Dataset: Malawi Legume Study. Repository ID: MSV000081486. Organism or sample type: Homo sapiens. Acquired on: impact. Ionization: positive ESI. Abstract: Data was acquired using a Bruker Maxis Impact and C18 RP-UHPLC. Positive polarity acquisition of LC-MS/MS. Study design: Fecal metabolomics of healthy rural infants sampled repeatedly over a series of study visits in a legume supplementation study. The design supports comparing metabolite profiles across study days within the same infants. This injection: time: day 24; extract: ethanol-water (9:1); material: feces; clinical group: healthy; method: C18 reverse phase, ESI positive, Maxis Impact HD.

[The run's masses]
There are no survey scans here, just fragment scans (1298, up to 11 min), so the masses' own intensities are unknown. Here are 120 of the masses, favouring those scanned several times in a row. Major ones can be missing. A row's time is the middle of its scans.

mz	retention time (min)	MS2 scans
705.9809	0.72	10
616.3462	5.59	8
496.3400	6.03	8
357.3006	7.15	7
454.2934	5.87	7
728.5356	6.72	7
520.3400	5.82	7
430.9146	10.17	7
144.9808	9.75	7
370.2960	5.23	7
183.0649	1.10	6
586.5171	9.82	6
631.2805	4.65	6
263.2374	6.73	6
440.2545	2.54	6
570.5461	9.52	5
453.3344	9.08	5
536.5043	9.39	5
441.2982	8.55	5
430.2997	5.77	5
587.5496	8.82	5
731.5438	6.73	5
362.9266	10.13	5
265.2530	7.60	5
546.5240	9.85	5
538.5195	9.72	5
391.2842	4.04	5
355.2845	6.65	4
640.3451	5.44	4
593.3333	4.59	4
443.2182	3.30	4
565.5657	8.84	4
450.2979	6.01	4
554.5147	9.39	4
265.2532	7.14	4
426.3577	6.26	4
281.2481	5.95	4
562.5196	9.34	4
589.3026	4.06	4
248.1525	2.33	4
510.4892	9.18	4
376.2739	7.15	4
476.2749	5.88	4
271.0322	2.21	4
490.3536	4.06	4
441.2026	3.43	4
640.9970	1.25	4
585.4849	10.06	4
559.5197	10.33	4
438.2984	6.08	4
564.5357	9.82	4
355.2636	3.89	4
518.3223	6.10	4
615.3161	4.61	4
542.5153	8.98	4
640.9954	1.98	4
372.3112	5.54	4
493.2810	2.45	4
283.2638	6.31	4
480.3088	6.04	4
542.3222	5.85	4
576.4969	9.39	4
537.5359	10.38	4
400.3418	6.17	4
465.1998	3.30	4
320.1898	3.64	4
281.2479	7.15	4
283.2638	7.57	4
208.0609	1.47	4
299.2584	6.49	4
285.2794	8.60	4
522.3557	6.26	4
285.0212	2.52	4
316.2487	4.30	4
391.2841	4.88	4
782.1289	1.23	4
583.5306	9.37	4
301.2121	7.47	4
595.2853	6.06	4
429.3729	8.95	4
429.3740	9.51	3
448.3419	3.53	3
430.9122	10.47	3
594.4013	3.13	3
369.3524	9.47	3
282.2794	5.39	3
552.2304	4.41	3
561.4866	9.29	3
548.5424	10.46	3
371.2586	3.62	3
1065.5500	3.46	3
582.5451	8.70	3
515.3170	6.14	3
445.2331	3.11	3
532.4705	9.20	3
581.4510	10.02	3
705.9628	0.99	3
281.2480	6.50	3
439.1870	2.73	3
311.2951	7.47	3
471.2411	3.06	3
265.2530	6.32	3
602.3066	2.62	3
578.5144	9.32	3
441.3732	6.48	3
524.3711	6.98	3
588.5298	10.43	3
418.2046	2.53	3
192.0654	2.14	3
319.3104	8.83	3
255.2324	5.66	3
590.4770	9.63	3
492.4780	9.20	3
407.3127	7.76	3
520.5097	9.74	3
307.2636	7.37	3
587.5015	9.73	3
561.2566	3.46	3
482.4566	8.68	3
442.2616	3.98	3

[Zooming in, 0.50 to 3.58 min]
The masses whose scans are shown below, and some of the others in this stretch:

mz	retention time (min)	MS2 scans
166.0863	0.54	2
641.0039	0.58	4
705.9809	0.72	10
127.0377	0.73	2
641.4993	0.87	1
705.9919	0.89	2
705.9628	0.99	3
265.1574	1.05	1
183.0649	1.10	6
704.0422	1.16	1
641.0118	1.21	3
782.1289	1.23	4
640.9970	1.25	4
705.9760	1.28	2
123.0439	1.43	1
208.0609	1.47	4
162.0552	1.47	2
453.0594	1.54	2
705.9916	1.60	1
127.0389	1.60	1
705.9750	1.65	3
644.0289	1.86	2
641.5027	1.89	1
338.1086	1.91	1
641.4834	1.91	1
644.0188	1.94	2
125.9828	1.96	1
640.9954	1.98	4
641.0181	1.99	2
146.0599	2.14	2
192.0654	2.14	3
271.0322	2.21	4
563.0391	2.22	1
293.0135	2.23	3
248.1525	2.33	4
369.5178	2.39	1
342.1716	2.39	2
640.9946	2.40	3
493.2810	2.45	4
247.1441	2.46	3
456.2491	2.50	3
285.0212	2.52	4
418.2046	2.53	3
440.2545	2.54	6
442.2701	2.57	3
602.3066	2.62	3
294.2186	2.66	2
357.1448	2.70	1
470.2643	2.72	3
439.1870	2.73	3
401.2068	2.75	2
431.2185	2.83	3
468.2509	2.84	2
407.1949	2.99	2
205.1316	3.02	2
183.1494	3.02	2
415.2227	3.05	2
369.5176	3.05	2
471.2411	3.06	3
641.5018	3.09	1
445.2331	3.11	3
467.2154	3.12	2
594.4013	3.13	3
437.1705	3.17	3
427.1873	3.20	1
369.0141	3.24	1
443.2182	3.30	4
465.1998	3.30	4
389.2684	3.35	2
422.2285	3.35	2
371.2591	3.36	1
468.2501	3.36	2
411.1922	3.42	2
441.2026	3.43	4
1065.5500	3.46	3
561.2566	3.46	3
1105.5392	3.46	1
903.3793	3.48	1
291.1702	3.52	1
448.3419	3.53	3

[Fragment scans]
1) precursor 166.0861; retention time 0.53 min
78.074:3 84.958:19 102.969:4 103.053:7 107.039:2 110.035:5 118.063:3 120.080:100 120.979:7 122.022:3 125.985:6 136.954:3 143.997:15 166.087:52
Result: Phenylalanine, NC(Cc1ccccc1)C(=O)O; C9H11NO2, [M+H]+. No standard was run. Confidence 0.92. Class: Carboxylic acids and derivatives. A better scan would help confirm this.
Annotated peaks:
- 103.053 = C8H7+ loss of CH5NO2
- 120.080 = C8H10N+ phenylalanine immonium
- 166.087 = C9H12NO2+ precursor
Chance of each structure for C9H11NO2 [M+H]+:
- Phenylalanine, NC(Cc1ccccc1)C(=O)O: 0.92
- none of these: 0.08

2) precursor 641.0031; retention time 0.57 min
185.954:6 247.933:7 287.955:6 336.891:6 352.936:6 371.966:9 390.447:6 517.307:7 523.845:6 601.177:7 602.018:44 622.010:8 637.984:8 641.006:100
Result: Likely inorganic or metal-containing ion. Confidence 0.65.

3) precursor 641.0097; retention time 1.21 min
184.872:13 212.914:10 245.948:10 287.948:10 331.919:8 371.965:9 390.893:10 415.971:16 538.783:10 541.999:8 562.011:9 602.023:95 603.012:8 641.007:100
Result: Likely inorganic or metal-containing ion. Confidence 0.65.

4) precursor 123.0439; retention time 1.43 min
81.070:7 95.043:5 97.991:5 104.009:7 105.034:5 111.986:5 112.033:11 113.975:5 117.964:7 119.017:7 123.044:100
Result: Tentative composition C7H7O2+. A better scan would help confirm this.

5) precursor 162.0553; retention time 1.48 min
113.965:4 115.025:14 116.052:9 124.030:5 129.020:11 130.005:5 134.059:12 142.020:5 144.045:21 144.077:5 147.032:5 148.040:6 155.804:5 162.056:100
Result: Composition C9H8NO2+; not identified further. May be an in-source fragment.

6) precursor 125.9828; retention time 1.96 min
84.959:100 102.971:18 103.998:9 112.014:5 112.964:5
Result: Likely inorganic or metal-containing ion. A better scan would help confirm this. Confidence 0.77.

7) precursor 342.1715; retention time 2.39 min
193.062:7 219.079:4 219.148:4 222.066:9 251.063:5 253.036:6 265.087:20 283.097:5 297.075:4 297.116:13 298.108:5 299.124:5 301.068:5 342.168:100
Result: Composition C20H24NO4+; not identified further. A better scan would help confirm this.

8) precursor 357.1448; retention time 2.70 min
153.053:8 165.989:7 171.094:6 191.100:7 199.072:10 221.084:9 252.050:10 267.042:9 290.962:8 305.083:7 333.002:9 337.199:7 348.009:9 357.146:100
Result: Tentative composition C19H21N2O5+. A better scan would help confirm this.

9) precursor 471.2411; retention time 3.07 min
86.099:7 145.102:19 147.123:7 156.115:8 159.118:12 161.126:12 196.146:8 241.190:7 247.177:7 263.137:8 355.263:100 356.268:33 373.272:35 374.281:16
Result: Tentative composition C24H39O7S+. Some main peaks are unassigned, so the spectrum may be mixed.

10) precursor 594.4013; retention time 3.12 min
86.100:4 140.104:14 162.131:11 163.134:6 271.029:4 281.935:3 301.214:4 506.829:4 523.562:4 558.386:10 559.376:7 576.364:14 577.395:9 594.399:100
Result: Composition C33H56NO8+; not identified further. A better scan would help confirm this.

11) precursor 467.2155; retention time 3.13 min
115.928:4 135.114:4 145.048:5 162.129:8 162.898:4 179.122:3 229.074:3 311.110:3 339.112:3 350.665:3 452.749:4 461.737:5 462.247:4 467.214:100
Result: Composition C24H32N2NaO6+; not identified further. Another ion of the same compound would help confirm this.

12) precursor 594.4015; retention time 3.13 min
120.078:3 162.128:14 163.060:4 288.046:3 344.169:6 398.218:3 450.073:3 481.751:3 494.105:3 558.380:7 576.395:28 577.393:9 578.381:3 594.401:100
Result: Tentative composition C33H56NO8+.

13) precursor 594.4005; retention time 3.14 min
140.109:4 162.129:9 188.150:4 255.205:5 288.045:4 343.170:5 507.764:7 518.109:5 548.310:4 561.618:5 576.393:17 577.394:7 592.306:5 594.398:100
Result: Composition C33H56NO8+; not identified further. A better scan would help confirm this.

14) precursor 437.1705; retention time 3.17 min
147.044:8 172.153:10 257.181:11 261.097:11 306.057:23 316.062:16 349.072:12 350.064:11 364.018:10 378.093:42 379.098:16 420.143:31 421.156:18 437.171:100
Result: Tentative composition C24H25N2O6+. A better scan would help confirm this.

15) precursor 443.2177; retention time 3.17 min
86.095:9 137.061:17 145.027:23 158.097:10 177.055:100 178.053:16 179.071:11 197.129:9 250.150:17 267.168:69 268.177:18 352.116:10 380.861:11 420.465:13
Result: Composition C24H31N2O6+; not identified further.

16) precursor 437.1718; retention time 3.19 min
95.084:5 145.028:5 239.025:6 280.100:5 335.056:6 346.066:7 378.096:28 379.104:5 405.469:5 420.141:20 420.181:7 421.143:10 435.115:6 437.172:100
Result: Tentative composition C24H25N2O6+. A better scan would help confirm this.

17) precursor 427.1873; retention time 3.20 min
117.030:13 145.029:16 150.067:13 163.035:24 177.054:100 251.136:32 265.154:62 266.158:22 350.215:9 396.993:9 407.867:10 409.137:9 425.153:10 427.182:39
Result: C23H27N2O6+; most likely C23H26N2O6 as [M+H]+. No structure assigned. Confidence 0.78.
Annotated peaks:
- 117.030 = C3H5N2O3+
- 150.067 = C9H10O2+•
- 163.035 = C4H7N2O5+
- 177.054 = C10H9O3+
- 265.154 = C14H21N2O3+ loss of C9H6O3
- 427.182 = C23H27N2O6+ precursor
Chance of each structure for C23H26N2O6 [M+H]+:
- COc1cc(C=CC(=O)NCCCNC(=O)C=Cc2ccc(O)c(OC)c2)ccc1O: 0.06
- COc1cc(C=CC(=O)NCCCCNC(=O)C=Cc2ccc(O)cc2O)ccc1O (in silico): 0.05
- COc1ccc(C=CC(=O)NCCCCNC(=O)C=Cc2ccc(O)c(O)c2)cc1O (in silico): 0.05
- COc1cc(C=CC(=O)NCCCCNC(=O)C=Cc2ccc(O)c(O)c2)ccc1O (in silico): 0.04
- none of these: 0.80

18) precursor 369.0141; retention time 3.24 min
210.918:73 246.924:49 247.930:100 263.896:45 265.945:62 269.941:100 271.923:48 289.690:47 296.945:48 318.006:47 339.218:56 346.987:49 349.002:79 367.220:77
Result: Likely inorganic or metal-containing ion. Confidence 0.65.

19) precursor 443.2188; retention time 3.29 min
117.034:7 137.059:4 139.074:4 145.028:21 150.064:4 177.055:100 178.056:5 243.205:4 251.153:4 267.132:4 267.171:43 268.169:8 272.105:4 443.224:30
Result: Tentative composition C24H31N2O6+. Confidence 0.80.
Annotated peaks:
- 117.034 = C8H5O+
- 137.059 = C8H9O2+
- 145.028 = C9H5O2+
- 177.055 = C10H9O3+
- 268.169 = C18H22NO+ loss of C6H9NO5

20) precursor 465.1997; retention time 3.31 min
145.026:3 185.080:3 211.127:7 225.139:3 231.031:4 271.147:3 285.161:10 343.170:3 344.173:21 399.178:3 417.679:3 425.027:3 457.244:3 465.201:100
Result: C24H30N2NaO6+; most likely C24H30N2O6 as [M+Na]+. No structure assigned. Another ion of the same compound would help confirm this. Confidence 0.82.
Annotated peaks:
- 145.026 = C7H6NaO2+
- 185.080 = C9H13O4+
- 225.139 = C15H17N2+
- 271.147 = C21H19+
- 399.178 = C21H28NaO6+ loss of C3H2N2
- 465.201 = C24H30N2NaO6+ precursor

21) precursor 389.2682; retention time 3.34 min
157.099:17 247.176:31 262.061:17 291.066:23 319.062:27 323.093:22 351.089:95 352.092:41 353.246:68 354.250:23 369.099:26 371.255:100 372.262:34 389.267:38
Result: Composition C24H37O4+; not identified further. A better scan would help confirm this. Some main peaks are unassigned, so the spectrum may be mixed.

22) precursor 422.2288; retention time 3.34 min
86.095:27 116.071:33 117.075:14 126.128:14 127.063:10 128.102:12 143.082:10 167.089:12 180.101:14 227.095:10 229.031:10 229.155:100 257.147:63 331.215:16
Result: C21H32N3O6+; most likely C21H31N3O6 as [M+H]+. No structure assigned. Confidence 0.77.
Annotated peaks:
- 116.071 = C5H10NO2+
- 126.128 = C8H16N+
- 180.101 = C10H14NO2+
- 229.155 = C11H21N2O3+ loss of C10H11NO3
- 331.215 = C20H29NO3+•
Chance of each structure for C21H31N3O6 [M+H]+:
- CCC(C)C(NC(=O)C(CCC(=O)O)NC)C(=O)NC(Cc1ccccc1)C(=O)O (in silico): 0.06
- CCOC(=O)CC(C(=O)O)N(C(=O)C(N)Cc1ccccc1)C(=O)C(N)CC(C)C: 0.05
- none of these: 0.89

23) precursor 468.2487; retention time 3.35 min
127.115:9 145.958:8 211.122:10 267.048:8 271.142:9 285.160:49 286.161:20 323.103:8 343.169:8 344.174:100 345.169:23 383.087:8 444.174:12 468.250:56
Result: No confident match or formula.

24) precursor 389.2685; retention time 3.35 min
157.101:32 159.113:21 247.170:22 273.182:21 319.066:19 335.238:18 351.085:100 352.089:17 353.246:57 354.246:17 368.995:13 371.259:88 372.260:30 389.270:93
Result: C24H37O4+; most likely C24H36O4 as [M+H]+. No structure assigned.

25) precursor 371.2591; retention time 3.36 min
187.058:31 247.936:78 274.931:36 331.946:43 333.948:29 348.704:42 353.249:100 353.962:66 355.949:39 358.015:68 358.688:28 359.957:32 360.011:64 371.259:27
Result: Tentative composition C24H35O3+. A better scan would help confirm this. Some main peaks are unassigned, so the spectrum may be mixed.

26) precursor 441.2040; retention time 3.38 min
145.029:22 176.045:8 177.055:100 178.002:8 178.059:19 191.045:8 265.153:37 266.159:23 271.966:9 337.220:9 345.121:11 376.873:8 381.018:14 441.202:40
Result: Tentatively Diferuloyl putrescine, COc1cc(C=CC(=O)NCCCCNC(=O)C=Cc2ccc(O)c(OC)c2)ccc1O or a related isomer (C24H28N2O6, [M+H]+). A better scan would help confirm this. Confidence 0.70.
Annotated peaks:
- 145.029 = C9H5O2+
- 177.055 = C10H9O3+
- 191.045 = C9H7N2O3+
- 265.153 = C14H21N2O3+ loss of C10H8O3
- 345.121 = C18H19NO6+•
- 441.202 = C24H29N2O6+ precursor
Chance of each structure for C24H28N2O6 [M+H]+:
- Diferuloyl putrescine, COc1cc(C=CC(=O)NCCCCNC(=O)C=Cc2ccc(O)c(OC)c2)ccc1O: 0.42
- COc1ccc(C=CC(=O)NCCCCNC(=O)C=Cc2ccc(OC)c(O)c2)cc1O: 0.15
- COc1cc(C=CC(=O)NCCCCNC(=O)C=Cc2cccc(O)c2OC)ccc1O: 0.03
- none of these: 0.40

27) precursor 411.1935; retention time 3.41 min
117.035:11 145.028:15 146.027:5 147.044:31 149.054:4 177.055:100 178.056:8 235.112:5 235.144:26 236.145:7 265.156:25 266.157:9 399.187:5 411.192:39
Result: Tentative composition C23H32KO4+. Confidence 0.55.
Annotated peaks:
- 145.028 = C9H5O2+
- 147.044 = C9H7O2+
- 177.055 = C10H9O3+
- 265.156 = C14H26KO2+ loss of C9H6O2
- 411.192 = C23H32KO4+ precursor

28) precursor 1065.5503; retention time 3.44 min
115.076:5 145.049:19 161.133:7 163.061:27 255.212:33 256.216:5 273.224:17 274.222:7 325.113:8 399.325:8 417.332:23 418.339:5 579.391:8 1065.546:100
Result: Fragments with one fitting formula: 115.076 C6H11O2+.

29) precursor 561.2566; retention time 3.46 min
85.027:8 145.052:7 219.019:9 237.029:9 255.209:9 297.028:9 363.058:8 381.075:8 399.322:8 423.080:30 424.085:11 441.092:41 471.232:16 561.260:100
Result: Unknown.

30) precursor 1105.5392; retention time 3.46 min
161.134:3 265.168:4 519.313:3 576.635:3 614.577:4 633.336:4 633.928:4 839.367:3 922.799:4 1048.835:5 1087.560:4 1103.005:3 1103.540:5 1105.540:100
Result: Tentative composition C53H85O24+. A better scan would help confirm this.

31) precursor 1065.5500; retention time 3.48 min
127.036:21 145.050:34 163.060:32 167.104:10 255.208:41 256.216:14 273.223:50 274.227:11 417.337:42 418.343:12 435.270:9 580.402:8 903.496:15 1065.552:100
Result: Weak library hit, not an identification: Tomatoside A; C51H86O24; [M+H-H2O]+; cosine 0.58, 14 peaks. Mass differences fit C6H10O5 to 903.496. Fragments with one fitting formula: 145.050 C6H9O4+.

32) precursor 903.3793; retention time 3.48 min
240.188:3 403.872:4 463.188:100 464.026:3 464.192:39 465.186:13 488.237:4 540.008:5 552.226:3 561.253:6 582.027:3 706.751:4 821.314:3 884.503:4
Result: Appears at about the same time as scan 26, and together they fit one molecule, C24H28N2O6, as [M+H]+ there and [2M+Na]+ here. [2M+Na]+ of C24H28N2O6, probably Diferuloyl putrescine, COc1cc(C=CC(=O)NCCCCNC(=O)C=Cc2ccc(O)c(OC)c2)ccc1O. Another ion of the same compound would help confirm this. Confidence 0.87.
Annotated peaks:
- 465.186 = C22H29N2O9+

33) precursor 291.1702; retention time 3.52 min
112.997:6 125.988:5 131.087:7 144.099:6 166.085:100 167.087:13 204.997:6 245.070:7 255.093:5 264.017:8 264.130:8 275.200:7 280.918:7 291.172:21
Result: Tentative composition C16H23N2O3+. Confidence 0.66.
Annotated peaks:
- 166.085 = C9H12NO2+ loss of C7H11NO
- 291.172 = C16H23N2O3+ precursor

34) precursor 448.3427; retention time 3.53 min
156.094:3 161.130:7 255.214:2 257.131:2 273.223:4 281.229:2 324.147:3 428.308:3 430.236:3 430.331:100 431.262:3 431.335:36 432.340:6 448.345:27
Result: Composition C27H46NO4+; not identified further. A better scan would help confirm this. Confidence 0.98.
Annotated peaks:
- 430.331 = C27H44NO3+ loss of H2O
- 448.345 = C27H46NO4+ precursor

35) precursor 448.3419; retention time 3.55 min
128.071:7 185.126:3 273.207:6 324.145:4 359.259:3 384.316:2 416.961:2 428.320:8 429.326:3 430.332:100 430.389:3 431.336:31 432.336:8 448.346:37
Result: Composition C27H46NO4+; not identified further. A better scan would help confirm this. Confidence 0.94.
Annotated peaks:
- 128.071 = C6H10NO2+
- 273.207 = C15H29O4+ loss of C12H17N
- 430.332 = C27H44NO3+ loss of H2O
- 448.346 = C27H46NO4+ precursor

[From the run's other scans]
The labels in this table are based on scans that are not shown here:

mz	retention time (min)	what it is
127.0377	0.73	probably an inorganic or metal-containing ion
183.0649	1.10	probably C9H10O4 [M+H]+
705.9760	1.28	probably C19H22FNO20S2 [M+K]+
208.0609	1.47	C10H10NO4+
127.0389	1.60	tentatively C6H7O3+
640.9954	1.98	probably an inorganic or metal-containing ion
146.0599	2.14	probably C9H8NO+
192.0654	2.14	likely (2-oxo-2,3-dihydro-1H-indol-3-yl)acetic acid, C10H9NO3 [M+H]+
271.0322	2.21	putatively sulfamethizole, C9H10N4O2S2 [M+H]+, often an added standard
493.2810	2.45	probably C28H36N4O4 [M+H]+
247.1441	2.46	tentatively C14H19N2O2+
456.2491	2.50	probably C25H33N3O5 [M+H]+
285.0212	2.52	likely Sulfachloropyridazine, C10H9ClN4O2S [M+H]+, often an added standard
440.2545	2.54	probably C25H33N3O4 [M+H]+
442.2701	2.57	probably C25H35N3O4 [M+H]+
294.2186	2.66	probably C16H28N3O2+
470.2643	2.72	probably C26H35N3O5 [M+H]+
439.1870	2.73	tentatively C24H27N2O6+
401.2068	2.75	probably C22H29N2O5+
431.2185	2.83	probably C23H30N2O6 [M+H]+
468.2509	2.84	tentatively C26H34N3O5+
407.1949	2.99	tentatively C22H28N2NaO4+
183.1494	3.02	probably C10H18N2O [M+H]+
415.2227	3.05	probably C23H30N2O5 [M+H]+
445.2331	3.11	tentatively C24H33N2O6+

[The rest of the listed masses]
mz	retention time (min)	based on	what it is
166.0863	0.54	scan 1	likely Phenylalanine, C9H11NO2 [M+H]+
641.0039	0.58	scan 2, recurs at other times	probably an inorganic or metal-containing ion (perhaps background, or a peak's tail)
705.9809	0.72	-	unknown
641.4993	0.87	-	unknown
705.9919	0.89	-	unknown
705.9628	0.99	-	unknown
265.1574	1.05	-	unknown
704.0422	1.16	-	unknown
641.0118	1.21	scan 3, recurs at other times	probably an inorganic or metal-containing ion (perhaps background, or a peak's tail)
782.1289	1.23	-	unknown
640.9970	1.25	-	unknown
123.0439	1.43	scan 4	tentatively C7H7O2+
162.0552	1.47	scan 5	probably C9H8NO2+
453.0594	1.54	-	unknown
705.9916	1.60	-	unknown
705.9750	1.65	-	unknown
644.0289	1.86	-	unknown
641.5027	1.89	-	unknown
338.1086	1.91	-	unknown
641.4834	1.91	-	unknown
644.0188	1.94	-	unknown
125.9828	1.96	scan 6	probably an inorganic or metal-containing ion
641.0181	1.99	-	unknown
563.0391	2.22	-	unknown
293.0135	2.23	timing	probably [M+Na]+ of the molecule that gives 271.0322 (putatively sulfamethizole), often an added standard
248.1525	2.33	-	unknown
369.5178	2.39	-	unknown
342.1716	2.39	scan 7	probably C20H24NO4+
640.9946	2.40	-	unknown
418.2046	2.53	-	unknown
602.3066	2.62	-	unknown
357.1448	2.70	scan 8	tentatively C19H21N2O5+
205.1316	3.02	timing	probably [M+Na]+ of the molecule that gives 183.1494 (C10H18N2O)
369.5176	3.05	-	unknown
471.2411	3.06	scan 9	tentatively C24H39O7S+ (the spectrum may be mixed)
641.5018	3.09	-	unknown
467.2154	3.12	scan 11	probably C24H32N2NaO6+
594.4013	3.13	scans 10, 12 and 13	probably C33H56NO8+
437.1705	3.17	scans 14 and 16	tentatively C24H25N2O6+
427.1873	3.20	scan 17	probably C23H26N2O6 [M+H]+
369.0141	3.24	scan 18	probably an inorganic or metal-containing ion
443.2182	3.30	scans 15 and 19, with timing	probably [M+H]+ of the molecule that gives 465.1998 (C24H30N2O6)
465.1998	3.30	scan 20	probably C24H30N2O6 [M+Na]+
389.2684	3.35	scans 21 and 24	probably C24H36O4 [M+H]+
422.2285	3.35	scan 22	probably C21H31N3O6 [M+H]+
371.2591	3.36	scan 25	tentatively C24H35O3+ (the spectrum may be mixed)
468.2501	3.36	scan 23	unknown
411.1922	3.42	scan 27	tentatively C23H32KO4+
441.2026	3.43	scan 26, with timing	probably [M+H]+ of the molecule that gives 903.3793 (likely Diferuloyl putrescine)
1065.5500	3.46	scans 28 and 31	unknown
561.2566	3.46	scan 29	unknown
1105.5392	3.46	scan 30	tentatively C53H85O24+
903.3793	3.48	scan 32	likely Diferuloyl putrescine, C24H28N2O6 [2M+Na]+
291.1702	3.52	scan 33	tentatively C16H23N2O3+
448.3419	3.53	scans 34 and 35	probably C27H46NO4+

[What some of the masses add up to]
- At 2.21 min, 2 masses probably come from one molecule, putatively sulfamethizole (C9H10N4O2S2), often an added standard: 271.0322 [M+H]+ and 293.0135 [M+Na]+.
- At 3.02 min, 2 masses probably come from one molecule, C10H18N2O: 183.1494 [M+H]+ and 205.1316 [M+Na]+.
- At 3.30 min, 2 masses probably come from one molecule, C24H30N2O6: 465.1998 [M+Na]+ and 443.2182 [M+H]+.
- At 3.48 min, 2 masses probably come from one molecule, likely Diferuloyl putrescine (C24H28N2O6): 903.3793 [2M+Na]+ and 441.2026 [M+H]+.